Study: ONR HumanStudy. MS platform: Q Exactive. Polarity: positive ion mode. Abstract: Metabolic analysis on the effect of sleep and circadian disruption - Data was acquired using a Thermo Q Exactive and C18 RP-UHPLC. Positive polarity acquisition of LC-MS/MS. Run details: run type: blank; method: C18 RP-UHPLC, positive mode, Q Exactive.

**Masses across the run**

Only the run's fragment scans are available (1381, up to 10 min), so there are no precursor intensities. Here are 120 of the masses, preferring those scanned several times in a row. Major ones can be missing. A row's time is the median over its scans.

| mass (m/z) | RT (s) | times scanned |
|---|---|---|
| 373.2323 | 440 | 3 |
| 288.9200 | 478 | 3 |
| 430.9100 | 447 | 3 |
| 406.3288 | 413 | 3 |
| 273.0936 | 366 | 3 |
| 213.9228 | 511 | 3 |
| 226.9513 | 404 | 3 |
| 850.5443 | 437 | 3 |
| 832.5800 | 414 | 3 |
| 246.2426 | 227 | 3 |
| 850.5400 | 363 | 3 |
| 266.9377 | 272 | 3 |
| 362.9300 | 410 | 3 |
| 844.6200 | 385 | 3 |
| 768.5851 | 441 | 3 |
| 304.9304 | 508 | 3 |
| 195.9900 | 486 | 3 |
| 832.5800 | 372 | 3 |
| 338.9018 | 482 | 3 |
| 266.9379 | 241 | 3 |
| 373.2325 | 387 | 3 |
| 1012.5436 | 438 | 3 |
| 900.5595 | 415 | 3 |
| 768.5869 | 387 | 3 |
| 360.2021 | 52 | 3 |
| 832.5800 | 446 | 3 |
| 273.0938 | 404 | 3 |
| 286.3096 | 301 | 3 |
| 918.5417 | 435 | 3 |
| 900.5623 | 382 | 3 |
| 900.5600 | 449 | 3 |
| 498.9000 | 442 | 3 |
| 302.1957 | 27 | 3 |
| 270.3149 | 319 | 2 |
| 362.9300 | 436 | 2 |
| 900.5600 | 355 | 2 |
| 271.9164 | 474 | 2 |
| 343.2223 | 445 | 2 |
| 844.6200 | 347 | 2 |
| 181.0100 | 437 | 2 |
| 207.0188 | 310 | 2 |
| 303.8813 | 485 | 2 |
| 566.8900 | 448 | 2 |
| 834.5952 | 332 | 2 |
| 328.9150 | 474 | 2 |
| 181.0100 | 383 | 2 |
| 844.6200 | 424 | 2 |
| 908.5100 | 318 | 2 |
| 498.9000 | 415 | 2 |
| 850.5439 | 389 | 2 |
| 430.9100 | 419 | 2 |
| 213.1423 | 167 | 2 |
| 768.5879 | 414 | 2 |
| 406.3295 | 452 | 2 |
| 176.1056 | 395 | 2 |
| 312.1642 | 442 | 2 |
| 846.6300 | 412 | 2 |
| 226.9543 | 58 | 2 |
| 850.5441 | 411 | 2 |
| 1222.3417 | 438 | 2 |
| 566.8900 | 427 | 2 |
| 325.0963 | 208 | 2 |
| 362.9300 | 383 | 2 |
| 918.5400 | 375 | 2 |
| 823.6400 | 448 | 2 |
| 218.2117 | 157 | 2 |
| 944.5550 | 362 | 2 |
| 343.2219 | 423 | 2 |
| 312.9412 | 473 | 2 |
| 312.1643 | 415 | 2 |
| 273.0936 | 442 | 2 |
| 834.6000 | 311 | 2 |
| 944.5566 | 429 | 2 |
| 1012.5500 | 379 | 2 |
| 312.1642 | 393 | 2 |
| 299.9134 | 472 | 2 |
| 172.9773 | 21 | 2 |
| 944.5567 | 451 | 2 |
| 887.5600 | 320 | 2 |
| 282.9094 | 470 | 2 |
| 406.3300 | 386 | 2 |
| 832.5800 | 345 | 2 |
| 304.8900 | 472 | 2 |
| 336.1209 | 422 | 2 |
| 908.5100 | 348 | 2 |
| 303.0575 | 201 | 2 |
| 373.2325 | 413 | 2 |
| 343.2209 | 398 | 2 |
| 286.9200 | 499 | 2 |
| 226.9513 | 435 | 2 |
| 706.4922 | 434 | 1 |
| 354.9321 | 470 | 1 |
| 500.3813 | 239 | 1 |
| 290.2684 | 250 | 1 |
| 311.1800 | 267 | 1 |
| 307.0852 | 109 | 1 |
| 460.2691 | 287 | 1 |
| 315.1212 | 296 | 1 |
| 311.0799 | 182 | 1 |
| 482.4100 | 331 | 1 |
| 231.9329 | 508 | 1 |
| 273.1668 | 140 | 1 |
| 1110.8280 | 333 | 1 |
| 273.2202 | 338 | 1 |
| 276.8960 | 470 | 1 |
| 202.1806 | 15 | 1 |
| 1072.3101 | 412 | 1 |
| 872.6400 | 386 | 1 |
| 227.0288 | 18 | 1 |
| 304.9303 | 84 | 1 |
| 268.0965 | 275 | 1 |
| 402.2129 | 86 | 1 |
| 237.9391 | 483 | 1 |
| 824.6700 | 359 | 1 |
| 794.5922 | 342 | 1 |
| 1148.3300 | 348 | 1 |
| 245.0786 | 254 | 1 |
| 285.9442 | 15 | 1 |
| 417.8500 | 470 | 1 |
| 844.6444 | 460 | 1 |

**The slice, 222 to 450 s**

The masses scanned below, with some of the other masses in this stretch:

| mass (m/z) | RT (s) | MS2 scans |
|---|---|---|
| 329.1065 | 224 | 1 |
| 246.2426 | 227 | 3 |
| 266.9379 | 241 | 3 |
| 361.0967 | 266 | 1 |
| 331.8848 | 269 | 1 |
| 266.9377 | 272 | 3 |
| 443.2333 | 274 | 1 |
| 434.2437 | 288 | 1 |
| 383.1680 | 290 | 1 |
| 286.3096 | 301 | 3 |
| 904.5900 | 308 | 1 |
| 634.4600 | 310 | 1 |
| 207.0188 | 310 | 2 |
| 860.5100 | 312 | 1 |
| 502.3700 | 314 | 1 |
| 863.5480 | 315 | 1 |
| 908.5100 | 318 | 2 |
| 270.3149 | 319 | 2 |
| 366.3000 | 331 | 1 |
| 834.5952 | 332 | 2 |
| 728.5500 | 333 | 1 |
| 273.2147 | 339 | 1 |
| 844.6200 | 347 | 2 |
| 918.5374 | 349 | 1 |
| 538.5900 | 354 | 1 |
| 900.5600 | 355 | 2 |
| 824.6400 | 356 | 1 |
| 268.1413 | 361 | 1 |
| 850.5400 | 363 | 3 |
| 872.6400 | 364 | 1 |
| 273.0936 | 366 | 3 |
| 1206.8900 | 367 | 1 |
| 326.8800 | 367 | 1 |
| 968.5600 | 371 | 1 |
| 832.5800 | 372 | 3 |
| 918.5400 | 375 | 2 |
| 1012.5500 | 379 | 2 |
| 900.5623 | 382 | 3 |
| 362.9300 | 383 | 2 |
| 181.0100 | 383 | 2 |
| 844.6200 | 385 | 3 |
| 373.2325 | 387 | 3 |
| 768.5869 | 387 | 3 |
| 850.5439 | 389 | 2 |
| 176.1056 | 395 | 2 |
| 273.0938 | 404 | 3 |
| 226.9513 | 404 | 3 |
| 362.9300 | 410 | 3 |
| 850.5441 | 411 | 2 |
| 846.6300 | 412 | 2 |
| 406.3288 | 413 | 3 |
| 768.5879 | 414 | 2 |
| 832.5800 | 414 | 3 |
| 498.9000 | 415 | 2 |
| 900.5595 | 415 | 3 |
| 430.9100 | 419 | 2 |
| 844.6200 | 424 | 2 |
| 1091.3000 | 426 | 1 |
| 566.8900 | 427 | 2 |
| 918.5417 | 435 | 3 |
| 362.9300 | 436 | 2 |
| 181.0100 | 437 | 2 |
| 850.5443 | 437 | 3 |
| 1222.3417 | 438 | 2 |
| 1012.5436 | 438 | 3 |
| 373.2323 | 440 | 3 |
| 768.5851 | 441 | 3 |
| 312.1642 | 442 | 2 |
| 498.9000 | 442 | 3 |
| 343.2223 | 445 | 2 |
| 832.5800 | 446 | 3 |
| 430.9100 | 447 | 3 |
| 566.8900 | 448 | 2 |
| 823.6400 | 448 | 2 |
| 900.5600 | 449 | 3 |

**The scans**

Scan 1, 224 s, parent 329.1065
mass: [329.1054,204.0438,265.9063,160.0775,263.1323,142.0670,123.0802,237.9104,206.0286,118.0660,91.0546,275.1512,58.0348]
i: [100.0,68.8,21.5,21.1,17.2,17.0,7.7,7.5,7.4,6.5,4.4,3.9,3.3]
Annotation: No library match. No confident formula.

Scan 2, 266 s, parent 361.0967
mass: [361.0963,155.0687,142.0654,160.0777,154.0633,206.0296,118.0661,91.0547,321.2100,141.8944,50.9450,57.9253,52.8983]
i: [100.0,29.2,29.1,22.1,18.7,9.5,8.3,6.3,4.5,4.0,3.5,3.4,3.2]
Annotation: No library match. No confident formula.

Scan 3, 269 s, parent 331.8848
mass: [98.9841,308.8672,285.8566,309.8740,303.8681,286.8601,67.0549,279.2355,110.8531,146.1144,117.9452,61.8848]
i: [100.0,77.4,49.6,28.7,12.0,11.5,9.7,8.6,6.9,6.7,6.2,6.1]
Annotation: Likely inorganic or metal-containing ion.

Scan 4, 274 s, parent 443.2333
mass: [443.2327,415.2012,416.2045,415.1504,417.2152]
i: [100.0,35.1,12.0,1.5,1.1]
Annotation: Best ion formula, uncertain: C28H31N2O3+. Likely class: Benzopyrans.
Peaks: 443.2327 = C28H31N2O3+ (precursor) | 415.2012 = C26H27N2O3+

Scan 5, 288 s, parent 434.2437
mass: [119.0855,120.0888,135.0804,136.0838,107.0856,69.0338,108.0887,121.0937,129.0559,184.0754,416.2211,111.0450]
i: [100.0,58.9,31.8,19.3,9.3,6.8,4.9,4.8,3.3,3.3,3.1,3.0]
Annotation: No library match. Ranked ion formulas (unconfirmed): C26H32N3O3+, score 0.55. If right, neutral C26H31N3O3, [M+H]+. Assuming C26H32N3O3+: peaks explained: 135.0804 C9H11O+, 119.0855 C9H11+, 107.0856 C8H11+, 69.0338 C4H5O+.

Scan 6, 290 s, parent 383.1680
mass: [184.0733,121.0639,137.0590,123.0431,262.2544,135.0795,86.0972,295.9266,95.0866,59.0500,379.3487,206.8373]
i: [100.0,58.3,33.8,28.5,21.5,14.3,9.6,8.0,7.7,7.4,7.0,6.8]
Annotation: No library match. Ranked ion formulas (unconfirmed): C19H27O8+, score 0.38.

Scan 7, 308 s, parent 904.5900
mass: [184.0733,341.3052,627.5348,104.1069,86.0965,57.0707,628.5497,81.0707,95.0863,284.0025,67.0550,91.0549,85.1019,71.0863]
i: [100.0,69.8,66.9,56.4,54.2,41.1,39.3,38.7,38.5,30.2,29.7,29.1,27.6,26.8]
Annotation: Best ion formula, uncertain: C47H87NO13P+.
Peaks: 627.5348 = C41H71O4+ | 341.3052 = C21H41O3+ | 184.0733 = C5H15NO4P+ | 95.0863 = C7H11+ | 91.0549 = C7H7+ | 85.1019 = C6H13+ | 81.0707 = C6H9+ | 71.0863 = C5H11+ | 67.0550 = C5H7+ | 57.0707 = C4H9+

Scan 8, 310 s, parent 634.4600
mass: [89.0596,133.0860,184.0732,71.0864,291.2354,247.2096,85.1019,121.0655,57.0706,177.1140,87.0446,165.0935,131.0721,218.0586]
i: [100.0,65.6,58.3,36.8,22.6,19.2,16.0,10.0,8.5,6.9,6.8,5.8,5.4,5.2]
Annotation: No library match. No confident formula.

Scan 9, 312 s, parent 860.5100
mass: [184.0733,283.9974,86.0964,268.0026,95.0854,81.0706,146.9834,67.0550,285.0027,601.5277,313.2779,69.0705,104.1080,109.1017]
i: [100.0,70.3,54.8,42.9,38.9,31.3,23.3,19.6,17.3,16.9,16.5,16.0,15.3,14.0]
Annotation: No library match. No confident formula.

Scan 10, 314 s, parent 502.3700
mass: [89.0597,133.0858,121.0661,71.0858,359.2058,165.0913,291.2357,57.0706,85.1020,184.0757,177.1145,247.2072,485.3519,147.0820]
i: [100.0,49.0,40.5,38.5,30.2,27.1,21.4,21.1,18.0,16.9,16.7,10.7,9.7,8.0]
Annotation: Ion C27H52NO7+, likely [M+NH4]+ of C27H48O7; structure open. Likely class: Benzene and substituted derivatives.
Peaks: 359.2058 = C18H31O7+ | 247.2072 = C17H27O+ | 184.0757 = C12H10NO+ | 165.0913 = C10H13O2+ | 85.1020 = C6H13+ | 71.0858 = C5H11+ | 57.0706 = C4H9+
Candidates for C27H48O7 [M+NH4]+, with the chance of each: CCCCCCC(C)(C)c1ccc(OCCOCCOCCOCCOCCOCCO)cc1: 0.21 | CCCCCCCCCc1ccc(OCCOCCOCCOCCOCCOCCO)cc1: 0.14 | other: 0.65

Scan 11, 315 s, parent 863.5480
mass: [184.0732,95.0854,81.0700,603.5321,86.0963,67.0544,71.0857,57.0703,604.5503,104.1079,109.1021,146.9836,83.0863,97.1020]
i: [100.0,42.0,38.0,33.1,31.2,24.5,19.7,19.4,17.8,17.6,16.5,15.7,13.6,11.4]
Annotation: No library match. No confident formula.

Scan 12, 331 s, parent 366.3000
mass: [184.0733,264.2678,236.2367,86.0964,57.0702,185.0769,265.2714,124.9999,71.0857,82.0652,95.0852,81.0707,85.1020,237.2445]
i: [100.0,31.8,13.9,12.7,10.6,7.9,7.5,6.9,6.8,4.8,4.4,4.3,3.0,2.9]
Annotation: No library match. No confident formula.

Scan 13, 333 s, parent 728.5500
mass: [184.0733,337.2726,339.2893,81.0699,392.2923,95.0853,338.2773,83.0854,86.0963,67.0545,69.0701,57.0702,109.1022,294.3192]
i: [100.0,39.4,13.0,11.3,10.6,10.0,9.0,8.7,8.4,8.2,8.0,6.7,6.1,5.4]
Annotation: Ion C41H79NO7P+, likely [M+H]+ of C41H78NO7P; structure open. Likely class: Glycerophospholipids.
Peaks: 339.2893 = C21H39O3+ | 337.2726 = C21H37O3+ | 184.0733 = C5H15NO4P+ | 109.1022 = C8H13+ | 95.0853 = C7H11+ | 86.0963 = C5H12N+ | 83.0854 = C6H11+ | 81.0699 = C6H9+ | 69.0701 = C5H9+ | 67.0545 = C5H7+ | 57.0702 = C4H9+

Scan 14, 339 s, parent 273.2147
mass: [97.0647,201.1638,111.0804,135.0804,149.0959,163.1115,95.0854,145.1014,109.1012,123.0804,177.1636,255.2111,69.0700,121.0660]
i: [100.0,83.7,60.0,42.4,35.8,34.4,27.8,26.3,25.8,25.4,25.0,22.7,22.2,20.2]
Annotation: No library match. No confident formula.

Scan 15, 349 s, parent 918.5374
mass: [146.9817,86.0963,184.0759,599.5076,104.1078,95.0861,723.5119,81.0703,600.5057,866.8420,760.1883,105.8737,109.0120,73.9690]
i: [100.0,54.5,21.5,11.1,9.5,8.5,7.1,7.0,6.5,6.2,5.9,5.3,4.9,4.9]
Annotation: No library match. No confident formula.

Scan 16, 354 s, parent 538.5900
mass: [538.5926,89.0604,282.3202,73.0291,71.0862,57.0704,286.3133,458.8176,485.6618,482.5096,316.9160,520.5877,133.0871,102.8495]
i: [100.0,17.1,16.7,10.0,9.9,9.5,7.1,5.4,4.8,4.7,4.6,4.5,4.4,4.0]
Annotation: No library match. No confident formula.

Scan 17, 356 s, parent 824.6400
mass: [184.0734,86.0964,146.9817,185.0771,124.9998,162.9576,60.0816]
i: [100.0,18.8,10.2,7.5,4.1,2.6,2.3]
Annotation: Likely the lipid PC O-40:5 (C48H88NO7P, [M+H]+). The selected precursor is its M+2 isotope peak.

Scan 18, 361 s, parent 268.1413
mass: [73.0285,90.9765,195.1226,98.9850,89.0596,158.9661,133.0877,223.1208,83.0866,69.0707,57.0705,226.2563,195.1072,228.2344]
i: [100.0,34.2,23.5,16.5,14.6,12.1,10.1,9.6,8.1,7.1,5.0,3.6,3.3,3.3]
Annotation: Best ion formula, uncertain: C10H22NO7+. Likely class: Carboxylic acids and derivatives.
Peaks: 195.1226 = C8H19O5+ | 89.0596 = C4H9O2+ | 83.0866 = C6H11+ | 73.0285 = C3H5O2+ | 69.0707 = C5H9+ | 57.0705 = C4H9+

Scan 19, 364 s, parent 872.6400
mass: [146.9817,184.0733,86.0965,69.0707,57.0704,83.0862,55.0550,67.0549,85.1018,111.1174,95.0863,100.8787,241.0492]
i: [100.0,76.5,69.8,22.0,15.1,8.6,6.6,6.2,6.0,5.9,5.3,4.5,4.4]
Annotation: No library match. No confident formula.

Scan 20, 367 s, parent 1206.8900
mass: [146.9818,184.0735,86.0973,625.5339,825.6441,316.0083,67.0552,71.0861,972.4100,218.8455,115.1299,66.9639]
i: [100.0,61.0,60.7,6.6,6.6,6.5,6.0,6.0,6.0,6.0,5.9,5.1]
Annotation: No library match. No confident formula.

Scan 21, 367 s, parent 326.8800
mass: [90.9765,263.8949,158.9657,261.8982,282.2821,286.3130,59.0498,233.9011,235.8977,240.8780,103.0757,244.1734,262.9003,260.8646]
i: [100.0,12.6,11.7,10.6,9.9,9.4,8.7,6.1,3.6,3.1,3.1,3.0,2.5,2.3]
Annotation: Likely inorganic or metal-containing ion.

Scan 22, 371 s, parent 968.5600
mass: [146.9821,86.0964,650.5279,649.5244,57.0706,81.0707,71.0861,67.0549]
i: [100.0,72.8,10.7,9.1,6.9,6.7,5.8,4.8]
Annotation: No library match. No confident formula.

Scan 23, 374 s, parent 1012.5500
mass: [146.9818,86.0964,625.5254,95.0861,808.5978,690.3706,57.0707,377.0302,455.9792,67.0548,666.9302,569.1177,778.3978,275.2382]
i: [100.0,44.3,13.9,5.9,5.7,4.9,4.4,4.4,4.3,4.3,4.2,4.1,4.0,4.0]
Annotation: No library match. No confident formula.

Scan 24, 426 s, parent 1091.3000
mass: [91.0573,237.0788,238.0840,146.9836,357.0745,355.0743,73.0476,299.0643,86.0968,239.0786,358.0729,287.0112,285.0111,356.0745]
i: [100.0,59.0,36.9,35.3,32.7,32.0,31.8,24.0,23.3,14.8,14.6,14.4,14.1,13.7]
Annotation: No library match. No confident formula.

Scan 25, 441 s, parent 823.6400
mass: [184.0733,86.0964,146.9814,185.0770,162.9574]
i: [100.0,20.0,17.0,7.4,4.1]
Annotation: Best ion formula, uncertain: C48H89NO7P+. The selected precursor is its M+1 isotope peak.

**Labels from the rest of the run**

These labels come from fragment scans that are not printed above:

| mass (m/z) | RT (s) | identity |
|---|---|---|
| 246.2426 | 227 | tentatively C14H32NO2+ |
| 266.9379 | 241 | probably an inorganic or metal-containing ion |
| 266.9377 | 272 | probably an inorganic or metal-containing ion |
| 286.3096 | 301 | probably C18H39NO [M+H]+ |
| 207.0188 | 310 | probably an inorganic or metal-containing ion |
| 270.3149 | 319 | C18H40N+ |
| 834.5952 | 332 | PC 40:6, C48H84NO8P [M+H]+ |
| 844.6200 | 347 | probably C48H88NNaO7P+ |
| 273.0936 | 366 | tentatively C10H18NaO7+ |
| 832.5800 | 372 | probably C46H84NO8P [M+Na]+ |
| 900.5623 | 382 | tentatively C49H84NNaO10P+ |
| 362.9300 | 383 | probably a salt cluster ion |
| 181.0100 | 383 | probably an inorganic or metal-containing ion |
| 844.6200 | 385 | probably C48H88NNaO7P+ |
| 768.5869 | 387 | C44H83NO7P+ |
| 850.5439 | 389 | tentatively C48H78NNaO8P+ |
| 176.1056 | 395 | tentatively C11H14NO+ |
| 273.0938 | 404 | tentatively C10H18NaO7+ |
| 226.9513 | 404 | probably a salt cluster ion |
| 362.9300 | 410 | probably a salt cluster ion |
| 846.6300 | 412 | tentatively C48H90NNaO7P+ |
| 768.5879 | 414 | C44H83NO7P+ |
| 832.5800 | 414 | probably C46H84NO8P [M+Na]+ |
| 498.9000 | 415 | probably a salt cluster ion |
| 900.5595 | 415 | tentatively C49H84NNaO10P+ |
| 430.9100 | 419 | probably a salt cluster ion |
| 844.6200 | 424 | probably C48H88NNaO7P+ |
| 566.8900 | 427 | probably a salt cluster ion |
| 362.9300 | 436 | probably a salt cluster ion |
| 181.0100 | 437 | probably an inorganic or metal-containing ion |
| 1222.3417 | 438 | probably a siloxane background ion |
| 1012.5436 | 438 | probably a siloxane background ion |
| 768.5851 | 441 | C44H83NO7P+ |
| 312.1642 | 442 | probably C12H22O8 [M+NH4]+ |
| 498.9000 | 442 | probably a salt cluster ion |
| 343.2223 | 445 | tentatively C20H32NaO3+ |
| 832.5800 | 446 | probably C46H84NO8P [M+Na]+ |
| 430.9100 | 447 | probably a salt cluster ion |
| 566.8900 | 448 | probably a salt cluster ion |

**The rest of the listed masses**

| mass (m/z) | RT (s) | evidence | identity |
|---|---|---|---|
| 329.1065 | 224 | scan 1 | no label |
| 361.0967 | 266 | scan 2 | no label |
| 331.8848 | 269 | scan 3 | probably an inorganic or metal-containing ion |
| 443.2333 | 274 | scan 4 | tentatively C28H31N2O3+ |
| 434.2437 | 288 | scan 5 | no label |
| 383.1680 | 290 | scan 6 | no label |
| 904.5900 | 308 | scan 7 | tentatively C47H87NO13P+ |
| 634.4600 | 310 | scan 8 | no label |
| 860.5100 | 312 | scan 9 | no label |
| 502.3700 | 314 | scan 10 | probably C27H48O7 [M+NH4]+ |
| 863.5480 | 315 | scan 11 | no label |
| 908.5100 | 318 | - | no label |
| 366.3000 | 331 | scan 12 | no label |
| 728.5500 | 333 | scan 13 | probably C41H78NO7P [M+H]+ |
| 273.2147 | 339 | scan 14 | no label |
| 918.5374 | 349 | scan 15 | no label |
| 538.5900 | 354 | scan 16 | no label |
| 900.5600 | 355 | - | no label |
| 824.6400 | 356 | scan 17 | perhaps an isotope peak of C48H89NO7P+ |
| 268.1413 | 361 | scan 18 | tentatively C10H22NO7+ |
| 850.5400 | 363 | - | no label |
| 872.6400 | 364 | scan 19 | no label |
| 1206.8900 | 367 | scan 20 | no label |
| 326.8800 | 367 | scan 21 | probably an inorganic or metal-containing ion |
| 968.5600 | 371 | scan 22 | no label |
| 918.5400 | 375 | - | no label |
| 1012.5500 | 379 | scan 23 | no label |
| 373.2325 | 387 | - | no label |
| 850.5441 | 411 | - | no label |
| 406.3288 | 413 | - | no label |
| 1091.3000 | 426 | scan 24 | no label |
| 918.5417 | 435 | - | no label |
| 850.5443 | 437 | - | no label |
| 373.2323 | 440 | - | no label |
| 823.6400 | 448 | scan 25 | perhaps an isotope peak of C48H89NO7P+ |
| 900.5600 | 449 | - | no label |